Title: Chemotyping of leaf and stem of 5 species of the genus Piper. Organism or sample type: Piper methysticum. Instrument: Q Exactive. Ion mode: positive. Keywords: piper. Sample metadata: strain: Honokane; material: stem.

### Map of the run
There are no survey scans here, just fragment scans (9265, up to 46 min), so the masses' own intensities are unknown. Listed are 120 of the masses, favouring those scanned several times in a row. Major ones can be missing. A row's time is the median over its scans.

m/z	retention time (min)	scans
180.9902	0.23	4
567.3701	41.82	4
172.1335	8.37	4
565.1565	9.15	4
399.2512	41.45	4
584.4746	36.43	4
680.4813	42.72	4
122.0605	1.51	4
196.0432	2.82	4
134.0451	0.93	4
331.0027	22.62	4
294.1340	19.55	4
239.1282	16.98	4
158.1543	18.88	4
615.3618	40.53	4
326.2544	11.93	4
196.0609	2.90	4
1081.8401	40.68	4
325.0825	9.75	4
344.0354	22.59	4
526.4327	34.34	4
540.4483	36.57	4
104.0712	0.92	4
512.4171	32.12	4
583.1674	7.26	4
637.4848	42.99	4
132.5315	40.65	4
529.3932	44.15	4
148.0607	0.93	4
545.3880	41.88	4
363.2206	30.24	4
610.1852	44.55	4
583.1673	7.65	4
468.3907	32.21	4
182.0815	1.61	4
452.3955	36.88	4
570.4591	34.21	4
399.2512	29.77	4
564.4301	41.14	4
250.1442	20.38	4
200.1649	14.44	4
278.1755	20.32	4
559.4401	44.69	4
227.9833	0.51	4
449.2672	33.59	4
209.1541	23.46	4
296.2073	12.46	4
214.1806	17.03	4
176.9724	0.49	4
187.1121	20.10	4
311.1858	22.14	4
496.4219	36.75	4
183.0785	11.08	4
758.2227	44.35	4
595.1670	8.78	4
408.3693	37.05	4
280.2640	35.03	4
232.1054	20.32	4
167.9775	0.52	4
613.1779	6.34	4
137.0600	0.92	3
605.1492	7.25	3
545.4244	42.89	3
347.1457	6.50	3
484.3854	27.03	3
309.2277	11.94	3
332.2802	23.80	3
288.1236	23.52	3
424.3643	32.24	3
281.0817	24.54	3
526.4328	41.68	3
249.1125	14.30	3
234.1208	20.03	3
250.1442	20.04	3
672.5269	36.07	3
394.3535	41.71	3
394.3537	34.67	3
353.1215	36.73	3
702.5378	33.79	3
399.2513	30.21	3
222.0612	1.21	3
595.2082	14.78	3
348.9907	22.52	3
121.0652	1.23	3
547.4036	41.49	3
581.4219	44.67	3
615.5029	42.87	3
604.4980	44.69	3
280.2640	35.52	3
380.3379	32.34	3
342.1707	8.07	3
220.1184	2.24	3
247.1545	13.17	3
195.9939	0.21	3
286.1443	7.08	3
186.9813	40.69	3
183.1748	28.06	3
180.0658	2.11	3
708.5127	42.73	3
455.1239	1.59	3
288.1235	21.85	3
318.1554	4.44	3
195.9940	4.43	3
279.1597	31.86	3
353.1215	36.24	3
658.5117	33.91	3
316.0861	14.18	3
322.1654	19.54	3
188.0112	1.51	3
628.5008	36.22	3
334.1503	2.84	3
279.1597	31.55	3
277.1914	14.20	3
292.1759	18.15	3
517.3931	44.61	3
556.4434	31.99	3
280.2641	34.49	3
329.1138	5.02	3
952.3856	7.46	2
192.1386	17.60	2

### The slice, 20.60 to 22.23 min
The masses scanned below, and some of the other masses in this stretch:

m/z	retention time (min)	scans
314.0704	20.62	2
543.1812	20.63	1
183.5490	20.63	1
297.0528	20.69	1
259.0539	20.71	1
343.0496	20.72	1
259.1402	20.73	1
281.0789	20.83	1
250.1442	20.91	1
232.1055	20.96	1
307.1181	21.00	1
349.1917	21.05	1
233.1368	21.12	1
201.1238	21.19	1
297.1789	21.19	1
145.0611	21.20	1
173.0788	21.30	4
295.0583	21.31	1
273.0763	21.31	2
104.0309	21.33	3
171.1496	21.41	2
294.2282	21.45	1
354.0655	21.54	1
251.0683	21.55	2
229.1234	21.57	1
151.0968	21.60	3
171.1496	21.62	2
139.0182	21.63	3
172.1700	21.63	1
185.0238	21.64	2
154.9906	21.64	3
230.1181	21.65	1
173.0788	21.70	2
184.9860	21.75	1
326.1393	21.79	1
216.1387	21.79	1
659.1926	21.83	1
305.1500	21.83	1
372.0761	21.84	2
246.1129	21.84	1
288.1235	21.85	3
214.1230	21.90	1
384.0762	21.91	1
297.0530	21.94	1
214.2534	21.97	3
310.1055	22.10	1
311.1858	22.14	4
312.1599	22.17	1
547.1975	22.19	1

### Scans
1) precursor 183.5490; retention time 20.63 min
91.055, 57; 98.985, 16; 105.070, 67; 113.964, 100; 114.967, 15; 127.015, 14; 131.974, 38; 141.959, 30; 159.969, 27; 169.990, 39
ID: Unknown.

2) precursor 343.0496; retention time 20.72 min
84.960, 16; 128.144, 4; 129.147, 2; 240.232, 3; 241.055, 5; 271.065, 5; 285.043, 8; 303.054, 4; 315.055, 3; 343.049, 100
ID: Mass differences fit CO to 315.055. Fragments with one fitting formula: 128.144 C8H18N+.

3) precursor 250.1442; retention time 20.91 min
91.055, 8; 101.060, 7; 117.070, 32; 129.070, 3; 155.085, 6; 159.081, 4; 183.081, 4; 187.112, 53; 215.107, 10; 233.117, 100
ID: Composition C14H20NO3+; not identified further. Estimated probability 1.00.
Peaks:
  91.055: C7H7+
  101.060: C5H9O2+
  117.070: C9H9+
  155.085: C12H11+
  183.081: C13H11O+
  187.112: C13H15O+ (CH5NO2 lost)
  215.107: C14H15O2+ (H2O + NH3 lost)
  233.117: C14H17O3+ (NH3 lost)

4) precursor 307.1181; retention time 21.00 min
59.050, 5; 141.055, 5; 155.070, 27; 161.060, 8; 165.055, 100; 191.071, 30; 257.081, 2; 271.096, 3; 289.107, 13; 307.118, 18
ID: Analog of 7,8-dihydromethysticin (COC1=CC(=O)OC(CCc2ccc3c(c2)OCO3)C1); mass difference +30.0106, +CH2O. That gives C16H18O6 ([M+H]+). The link is tentative.
Peaks:
  161.060: C10H9O2+
  165.055: C9H9O3+
  191.071: C11H11O3+
  257.081: C15H13O4+
  271.096: C16H15O4+ (2 H2O lost)
  289.107: C16H17O5+ (H2O lost)
  307.118: C16H19O6+ precursor

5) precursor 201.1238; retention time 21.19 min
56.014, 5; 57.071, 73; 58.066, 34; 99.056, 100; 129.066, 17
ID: Composition C9H17N2O3+; not identified further. Estimated probability 0.98.
Peaks:
  56.014: C2H2NO+
  57.071: C4H9+
  58.066: C3H8N+
  99.056: C4H7N2O+
  129.066: C5H9N2O2+ (C4H8O lost)

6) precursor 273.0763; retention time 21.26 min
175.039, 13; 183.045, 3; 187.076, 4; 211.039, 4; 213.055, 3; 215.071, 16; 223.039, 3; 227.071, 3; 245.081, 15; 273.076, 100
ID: [M+H]+ of C15H12O5; a weak lead is COc1cc(C=Cc2ccc3c(c2)OCO3)oc(=O)c1 or something close to it. Estimated probability 0.52.
Peaks:
  175.039: C10H7O3+ (C5H6O2 lost)
  183.045: C12H7O2+ (C3H6O3 lost)
  187.076: C12H11O2+ (C3H2O3 lost)
  211.039: C13H7O3+ (C2H6O2 lost)
  213.055: C13H9O3+ (C2H4O2 lost)
  215.071: C13H11O3+ (C2H2O2 lost)
  227.071: C14H11O3+ (CH2O2 lost)
  245.081: C14H13O4+ (CO lost)
  273.076: C15H13O5+ precursor
Candidates for C15H12O5 [M+H]+, with the chance of each:
  COc1cc(C=Cc2ccc3c(c2)OCO3)oc(=O)c1 (42%)
  other (58%)

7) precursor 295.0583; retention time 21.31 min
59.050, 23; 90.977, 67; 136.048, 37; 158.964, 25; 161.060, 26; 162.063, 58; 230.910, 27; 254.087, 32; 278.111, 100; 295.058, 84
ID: Elutes with scan 6, and the two masses fit one molecule, C15H12O5, as [M+H]+ there and [M+Na]+ here. The ion is then C15H12NaO5+.

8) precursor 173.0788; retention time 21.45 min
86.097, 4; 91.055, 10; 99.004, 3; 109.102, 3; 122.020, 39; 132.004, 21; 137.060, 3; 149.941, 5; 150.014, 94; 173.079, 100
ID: Composition C6H14NaO4+; not identified further. This ion alone may not settle the call. Much of the strong signal is not assigned to this ion.

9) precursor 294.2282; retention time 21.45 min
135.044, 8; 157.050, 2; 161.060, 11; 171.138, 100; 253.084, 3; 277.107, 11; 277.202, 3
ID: Formula candidates: C14H32NO5+ 0.26.

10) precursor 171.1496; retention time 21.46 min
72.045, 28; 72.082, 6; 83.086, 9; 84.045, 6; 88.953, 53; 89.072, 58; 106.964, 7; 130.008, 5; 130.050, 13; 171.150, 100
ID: [M+H]+ of C9H18N2O; best candidate, uncertain: 3-Cyclohexyl-1,1-dimethylurea, CN(C)C(=O)NC1CCCCC1. Estimated probability 0.52.
Peaks:
  72.045: C3H6NO+ (C6H13N lost)
  72.082: C4H10N+ (C5H9NO lost)
  83.086: C6H11+ (C3H8N2O lost)
  84.045: C4H6NO+ (C5H13N lost)
  89.072: C3H9N2O+ (C6H10 lost)
  171.150: C9H19N2O+ precursor
Candidates for C9H18N2O [M+H]+, with the chance of each:
  3-Cyclohexyl-1,1-dimethylurea, CN(C)C(=O)NC1CCCCC1 (52%)
  other (48%)

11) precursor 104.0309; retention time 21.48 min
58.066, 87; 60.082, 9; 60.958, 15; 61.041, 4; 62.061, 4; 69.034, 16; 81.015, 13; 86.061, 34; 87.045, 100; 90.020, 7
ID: No annotation.

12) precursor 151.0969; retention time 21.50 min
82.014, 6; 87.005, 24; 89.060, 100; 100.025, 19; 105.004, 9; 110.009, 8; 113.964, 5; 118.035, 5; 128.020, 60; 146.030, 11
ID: [M+H]+ of C6H14O4, probably Triethylene glycol, OCCOCCOCCO. Much of the strong signal is not assigned to this ion.

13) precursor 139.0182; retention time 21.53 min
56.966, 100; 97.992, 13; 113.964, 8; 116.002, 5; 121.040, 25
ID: Probably not a sample metabolite as such: calcium adduct ion, CaC4H7N2O+. Estimated probability 0.92.

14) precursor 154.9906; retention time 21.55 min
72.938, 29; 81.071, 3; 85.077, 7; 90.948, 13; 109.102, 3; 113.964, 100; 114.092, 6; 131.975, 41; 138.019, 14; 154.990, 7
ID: Probably not a sample metabolite as such: iron adduct ion, FeC4H7N2O+. Estimated probability 0.96.

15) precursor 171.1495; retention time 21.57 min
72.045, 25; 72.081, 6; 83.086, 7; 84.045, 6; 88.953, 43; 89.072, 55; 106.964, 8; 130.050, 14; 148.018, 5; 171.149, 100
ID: [M+H]+ of C9H18N2O; best candidate, uncertain: 3-Cyclohexyl-1,1-dimethylurea, CN(C)C(=O)NC1CCCCC1. Estimated probability 0.52.
Peaks:
  72.045: C3H6NO+ (C6H13N lost)
  72.081: C4H10N+ (C5H9NO lost)
  83.086: C6H11+ (C3H8N2O lost)
  84.045: C4H6NO+ (C5H13N lost)
  89.072: C3H9N2O+ (C6H10 lost)
  171.149: C9H19N2O+ precursor
Candidates for C9H18N2O [M+H]+, with the chance of each:
  3-Cyclohexyl-1,1-dimethylurea, CN(C)C(=O)NC1CCCCC1 (52%)
  other (48%)

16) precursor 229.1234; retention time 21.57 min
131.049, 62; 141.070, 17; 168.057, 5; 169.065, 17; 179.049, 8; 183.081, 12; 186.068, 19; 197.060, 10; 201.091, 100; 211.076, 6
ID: Mass differences fit C2H4 to 201.091, C2H6O to 183.081. Formula candidates: C15H17O2+ 0.54. Under C15H17O2+: assigned ions: 201.091 C13H13O2+, 183.081 C13H11O+, 169.065 C12H9O+, 141.070 C11H9+, 131.049 C9H7O+.

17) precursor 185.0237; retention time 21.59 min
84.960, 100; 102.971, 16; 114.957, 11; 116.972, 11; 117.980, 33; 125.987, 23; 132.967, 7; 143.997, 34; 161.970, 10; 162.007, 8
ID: Likely inorganic or metal-containing ion. Estimated probability 0.80.

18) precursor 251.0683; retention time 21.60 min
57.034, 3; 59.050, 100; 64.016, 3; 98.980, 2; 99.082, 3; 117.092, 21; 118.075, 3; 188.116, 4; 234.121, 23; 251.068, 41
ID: [M+Na]+ of C14H12O3, probably Desmethoxyyangonin, COc1cc(C=Cc2ccccc2)oc(=O)c1. This ion alone may not settle the call. Estimated probability 0.80.
Peaks:
  59.050: C3H7O+
  251.068: C14H12NaO3+ precursor

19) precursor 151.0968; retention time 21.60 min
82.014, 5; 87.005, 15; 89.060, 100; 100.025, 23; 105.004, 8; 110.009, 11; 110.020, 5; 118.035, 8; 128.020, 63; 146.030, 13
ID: [M+H]+ of C6H14O4, probably Triethylene glycol, OCCOCCOCCO. Much of the strong signal is not assigned to this ion.

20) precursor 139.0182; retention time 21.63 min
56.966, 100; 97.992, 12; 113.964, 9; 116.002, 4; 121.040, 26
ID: Probably not a sample metabolite as such: calcium adduct ion, CaC4H7N2O+. Estimated probability 0.92.

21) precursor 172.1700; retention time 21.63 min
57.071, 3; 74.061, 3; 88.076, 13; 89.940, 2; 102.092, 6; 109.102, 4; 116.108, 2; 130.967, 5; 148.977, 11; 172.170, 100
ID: Ion C10H22NO+, likely [M+H]+ of C10H21NO; structure open. Estimated probability 0.94.
Peaks:
  57.071: C4H9+
  74.061: C3H8NO+ (C7H14 lost)
  88.076: C4H10NO+ (C6H12 lost)
  102.092: C5H12NO+ (C5H10 lost)
  109.102: C8H13+
  116.108: C6H14NO+ (C4H8 lost)
  172.170: C10H22NO+ precursor
Candidates for C10H21NO [M+H]+, with the chance of each:
  Decanamide, CCCCCCCCCC(N)=O (19%)
  N,N-Dimethyloctanamide, CCCCCCCC(=O)N(C)C (8%)
  other (73%)

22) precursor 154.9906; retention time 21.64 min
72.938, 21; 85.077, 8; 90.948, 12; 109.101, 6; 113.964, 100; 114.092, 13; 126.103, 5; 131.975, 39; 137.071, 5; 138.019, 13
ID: Probably not a sample metabolite as such: iron adduct ion, FeC4H7N2O+. Estimated probability 0.96.

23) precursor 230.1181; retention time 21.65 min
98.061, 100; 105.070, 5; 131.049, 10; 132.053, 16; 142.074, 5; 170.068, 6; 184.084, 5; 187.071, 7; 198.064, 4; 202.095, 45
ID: Best ion formula, uncertain: C14H16NO2+. Estimated probability 0.74.
Peaks:
  98.061: C5H8NO+
  105.070: C8H9+
  131.049: C9H7O+ (C5H9NO lost)

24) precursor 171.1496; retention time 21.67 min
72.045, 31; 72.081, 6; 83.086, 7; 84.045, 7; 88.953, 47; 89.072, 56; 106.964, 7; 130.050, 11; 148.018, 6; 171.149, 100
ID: [M+H]+ of C9H18N2O; best candidate, uncertain: 3-Cyclohexyl-1,1-dimethylurea, CN(C)C(=O)NC1CCCCC1. Estimated probability 0.52.
Peaks:
  72.045: C3H6NO+ (C6H13N lost)
  72.081: C4H10N+ (C5H9NO lost)
  83.086: C6H11+ (C3H8N2O lost)
  84.045: C4H6NO+ (C5H13N lost)
  89.072: C3H9N2O+ (C6H10 lost)
  171.149: C9H19N2O+ precursor
Candidates for C9H18N2O [M+H]+, with the chance of each:
  3-Cyclohexyl-1,1-dimethylurea, CN(C)C(=O)NC1CCCCC1 (52%)
  other (48%)

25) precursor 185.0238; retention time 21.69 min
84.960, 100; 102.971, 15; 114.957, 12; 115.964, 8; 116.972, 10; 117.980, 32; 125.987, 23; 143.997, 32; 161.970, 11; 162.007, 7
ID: Likely inorganic or metal-containing ion. Estimated probability 0.80.

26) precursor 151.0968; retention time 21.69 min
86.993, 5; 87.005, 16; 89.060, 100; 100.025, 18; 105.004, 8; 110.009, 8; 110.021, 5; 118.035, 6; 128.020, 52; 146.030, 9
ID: [M+H]+ of C6H14O4, probably Triethylene glycol, OCCOCCOCCO. Estimated probability 0.80.
Peaks:
  89.060: C4H9O2+ (C2H6O2 lost)
Candidates for C6H14O4 [M+H]+, with the chance of each:
  Triethylene glycol, OCCOCCOCCO (80%)
  other (20%)

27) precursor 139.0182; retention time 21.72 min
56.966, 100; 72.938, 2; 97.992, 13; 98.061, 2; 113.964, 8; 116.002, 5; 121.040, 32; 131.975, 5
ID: Probably not a sample metabolite as such: calcium adduct ion, CaC4H7N2O+. Estimated probability 0.92.

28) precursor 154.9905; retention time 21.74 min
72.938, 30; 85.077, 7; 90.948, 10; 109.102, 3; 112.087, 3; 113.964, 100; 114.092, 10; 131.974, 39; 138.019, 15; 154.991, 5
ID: Probably not a sample metabolite as such: iron adduct ion, FeC4H7N2O+. Estimated probability 0.96.

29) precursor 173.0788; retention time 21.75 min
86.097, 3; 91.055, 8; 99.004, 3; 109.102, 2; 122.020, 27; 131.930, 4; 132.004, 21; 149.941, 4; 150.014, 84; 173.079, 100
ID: Composition C6H14NaO4+; not identified further. This ion alone may not settle the call. Much of the strong signal is not assigned to this ion.

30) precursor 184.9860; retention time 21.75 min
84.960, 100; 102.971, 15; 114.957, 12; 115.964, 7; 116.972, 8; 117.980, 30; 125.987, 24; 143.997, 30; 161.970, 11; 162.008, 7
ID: Likely inorganic or metal-containing ion. Estimated probability 0.80.

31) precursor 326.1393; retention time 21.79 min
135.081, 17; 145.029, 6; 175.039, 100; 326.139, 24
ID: Composition C19H20NO4+; not identified further. Estimated probability 1.00.
Peaks:
  135.081: C9H11O+
  145.029: C9H5O2+
  175.039: C10H7O3+
  326.139: C19H20NO4+ precursor

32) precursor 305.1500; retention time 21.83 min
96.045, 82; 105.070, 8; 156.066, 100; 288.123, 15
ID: Ion C16H21N2O4+, likely [M+NH4]+ of C16H17NO4; structure open. Estimated probability 0.76.
Peaks:
  96.045: C5H6NO+
  105.070: C8H9+
  156.066: C7H10NO3+
  288.123: C16H18NO4+ (NH3 lost)
Candidates for C16H17NO4 [M+NH4]+, with the chance of each:
  Pipermethystine, CC(=O)OC1C=CC(=O)N(C(=O)CCc2ccccc2)C1 (27%)
  other (73%)

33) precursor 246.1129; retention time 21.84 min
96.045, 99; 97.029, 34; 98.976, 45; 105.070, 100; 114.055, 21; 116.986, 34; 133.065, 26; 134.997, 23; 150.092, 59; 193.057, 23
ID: Composition C14H16NO3+; not identified further. Possibly formed in the source. Estimated probability 0.99.
Peaks:
  96.045: C5H6NO+
  97.029: C5H5O2+
  105.070: C8H9+
  114.055: C5H8NO2+
  133.065: C9H9O+
  150.092: C9H12NO+ (C5H4O2 lost)

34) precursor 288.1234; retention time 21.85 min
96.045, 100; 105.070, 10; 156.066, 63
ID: Comes out with scan 32, and together they fit one molecule, C16H17NO4, as [M+NH4]+ there and [M+H]+ here. [M+H]+ of C16H17NO4, probably Pipermethystine, CC(=O)OC1C=CC(=O)N(C(=O)CCc2ccccc2)C1. Estimated probability 0.79. Likely class: Pyridines and derivatives.
Peaks:
  96.045: C5H6NO+
  105.070: C8H9+
  156.066: C7H10NO3+
Candidates for C16H17NO4 [M+H]+, with the chance of each:
  Pipermethystine, CC(=O)OC1C=CC(=O)N(C(=O)CCc2ccccc2)C1 (79%)
  other (21%)

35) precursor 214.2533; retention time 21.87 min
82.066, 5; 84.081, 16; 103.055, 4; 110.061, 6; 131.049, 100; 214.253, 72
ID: Best ion formula, uncertain: C14H32N+.

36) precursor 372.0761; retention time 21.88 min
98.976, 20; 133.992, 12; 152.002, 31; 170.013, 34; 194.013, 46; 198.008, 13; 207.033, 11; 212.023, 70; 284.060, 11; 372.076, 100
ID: Probably not a sample metabolite as such: calcium adduct ion, CaC17H18NO6+. Estimated probability 0.54.

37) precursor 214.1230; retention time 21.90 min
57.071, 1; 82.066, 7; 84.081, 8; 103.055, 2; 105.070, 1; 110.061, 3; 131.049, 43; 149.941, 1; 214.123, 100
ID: Ion C14H16NO+, likely [M+H]+ of C14H15NO; structure open. Estimated probability 0.79.
Peaks:
  82.066: C5H8N+
  84.081: C5H10N+
  103.055: C8H7+
  110.061: C6H8NO+
  131.049: C9H7O+ (C5H9N lost)
  214.123: C14H16NO+ precursor
Candidates for C14H15NO [M+H]+, with the chance of each:
  1-(3,4-dihydro-2H-pyridin-1-yl)-3-phenylprop-2-en-1-one, O=C(C=Cc1ccccc1)N1C=CCCC1 (9%)
  N-pent-4-ynyl-3-phenylprop-2-enamide, C#CCCCNC(=O)C=Cc1ccccc1 (4%)
  other (87%)

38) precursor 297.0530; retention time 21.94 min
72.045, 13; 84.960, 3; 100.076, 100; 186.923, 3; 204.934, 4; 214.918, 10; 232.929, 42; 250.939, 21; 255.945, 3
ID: Composition C15H14KO4+; not identified further. This ion alone may not settle the call. Much of the strong signal is not assigned to this ion.

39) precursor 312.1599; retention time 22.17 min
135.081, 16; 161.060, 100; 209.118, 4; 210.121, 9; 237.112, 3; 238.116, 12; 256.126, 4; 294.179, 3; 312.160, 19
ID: Composition C19H22NO3+; not identified further. Estimated probability 0.92.
Peaks:
  135.081: C9H11O+
  161.060: C10H9O2+
  209.118: C12H17O3+
  312.160: C19H22NO3+ precursor

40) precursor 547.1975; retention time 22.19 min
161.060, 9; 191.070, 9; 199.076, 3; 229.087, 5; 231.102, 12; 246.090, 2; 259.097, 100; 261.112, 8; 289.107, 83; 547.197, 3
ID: Level 4: C31H30O9 | [M+H]+.
Peaks:
  161.060: C10H9O2+
  191.070: C11H11O3+
  229.087: C14H13O3+
  231.102: C14H15O3+
  259.097: C15H15O4+
  261.112: C15H17O4+
  289.107: C16H17O5+
  547.197: C31H31O9+ precursor

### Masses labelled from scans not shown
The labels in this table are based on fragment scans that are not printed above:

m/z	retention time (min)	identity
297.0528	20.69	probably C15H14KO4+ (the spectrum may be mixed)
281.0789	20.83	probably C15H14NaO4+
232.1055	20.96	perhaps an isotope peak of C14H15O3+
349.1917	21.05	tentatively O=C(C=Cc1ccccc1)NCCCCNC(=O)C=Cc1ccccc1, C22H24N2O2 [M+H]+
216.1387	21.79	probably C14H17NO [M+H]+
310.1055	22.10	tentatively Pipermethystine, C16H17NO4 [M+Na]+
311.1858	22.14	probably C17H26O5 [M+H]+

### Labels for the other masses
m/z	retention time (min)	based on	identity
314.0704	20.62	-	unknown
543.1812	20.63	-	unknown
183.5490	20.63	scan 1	unknown
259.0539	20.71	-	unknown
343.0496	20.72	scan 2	unknown
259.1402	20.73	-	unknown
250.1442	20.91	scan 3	C14H20NO3+
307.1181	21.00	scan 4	probably C16H18O6 [M+H]+
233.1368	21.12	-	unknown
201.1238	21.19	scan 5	C9H17N2O3+
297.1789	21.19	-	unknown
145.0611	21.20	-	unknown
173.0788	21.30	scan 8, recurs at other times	probably C6H14NaO4+ (the spectrum may be mixed) (perhaps background, or a peak's tail)
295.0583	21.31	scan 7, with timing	probably [M+Na]+ of the molecule that gives 273.0763 (tentatively COc1cc(C=Cc2ccc3c(c2)OCO3)oc(=O)c1 or an isomer)
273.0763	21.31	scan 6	tentatively COc1cc(C=Cc2ccc3c(c2)OCO3)oc(=O)c1 or an isomer, C15H12O5 [M+H]+
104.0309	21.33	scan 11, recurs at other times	unknown (perhaps background, or a peak's tail)
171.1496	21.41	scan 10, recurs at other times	tentatively 3-Cyclohexyl-1,1-dimethylurea, C9H18N2O [M+H]+ (perhaps background, or a peak's tail)
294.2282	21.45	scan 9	unknown
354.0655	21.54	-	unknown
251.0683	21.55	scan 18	likely Desmethoxyyangonin, C14H12O3 [M+Na]+
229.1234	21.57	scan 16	unknown
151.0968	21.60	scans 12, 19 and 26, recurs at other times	likely Triethylene glycol, C6H14O4 [M+H]+ (the spectrum may be mixed), usually a lab contaminant (perhaps background, or a peak's tail)
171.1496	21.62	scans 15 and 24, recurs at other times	tentatively 3-Cyclohexyl-1,1-dimethylurea, C9H18N2O [M+H]+ (perhaps background, or a peak's tail)
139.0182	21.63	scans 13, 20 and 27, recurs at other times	probably a calcium adduct ion (perhaps background, or a peak's tail)
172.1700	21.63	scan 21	probably C10H21NO [M+H]+
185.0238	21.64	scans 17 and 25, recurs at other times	probably an inorganic or metal-containing ion (perhaps background, or a peak's tail)
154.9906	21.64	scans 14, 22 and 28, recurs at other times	probably an iron adduct ion (perhaps background, or a peak's tail)
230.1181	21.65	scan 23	tentatively C14H16NO2+
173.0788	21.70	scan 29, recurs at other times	probably C6H14NaO4+ (the spectrum may be mixed) (perhaps background, or a peak's tail)
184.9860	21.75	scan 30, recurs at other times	probably an inorganic or metal-containing ion (perhaps background, or a peak's tail)
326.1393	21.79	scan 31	C19H20NO4+
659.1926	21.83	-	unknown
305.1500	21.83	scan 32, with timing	probably [M+NH4]+ of the molecule that gives 288.1235 (likely Pipermethystine)
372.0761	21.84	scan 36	probably a calcium adduct ion
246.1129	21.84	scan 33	C14H16NO3+
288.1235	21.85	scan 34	likely Pipermethystine, C16H17NO4 [M+H]+
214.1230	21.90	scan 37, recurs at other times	probably C14H15NO [M+H]+ (perhaps background, or a peak's tail)
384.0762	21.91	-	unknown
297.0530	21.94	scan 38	probably C15H14KO4+ (the spectrum may be mixed)
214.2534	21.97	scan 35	tentatively C14H32N+
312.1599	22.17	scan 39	C19H22NO3+
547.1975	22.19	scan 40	probably C31H30O9 [M+H]+

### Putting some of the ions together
- At 21.31 min, 2 masses probably come from one molecule, tentatively COc1cc(C=Cc2ccc3c(c2)OCO3)oc(=O)c1 or an isomer (C15H12O5): 273.0763 [M+H]+ and 295.0583 [M+Na]+.
- At 21.85 min, 2 masses probably come from one molecule, likely Pipermethystine (C16H17NO4): 288.1235 [M+H]+ and 305.1500 [M+NH4]+.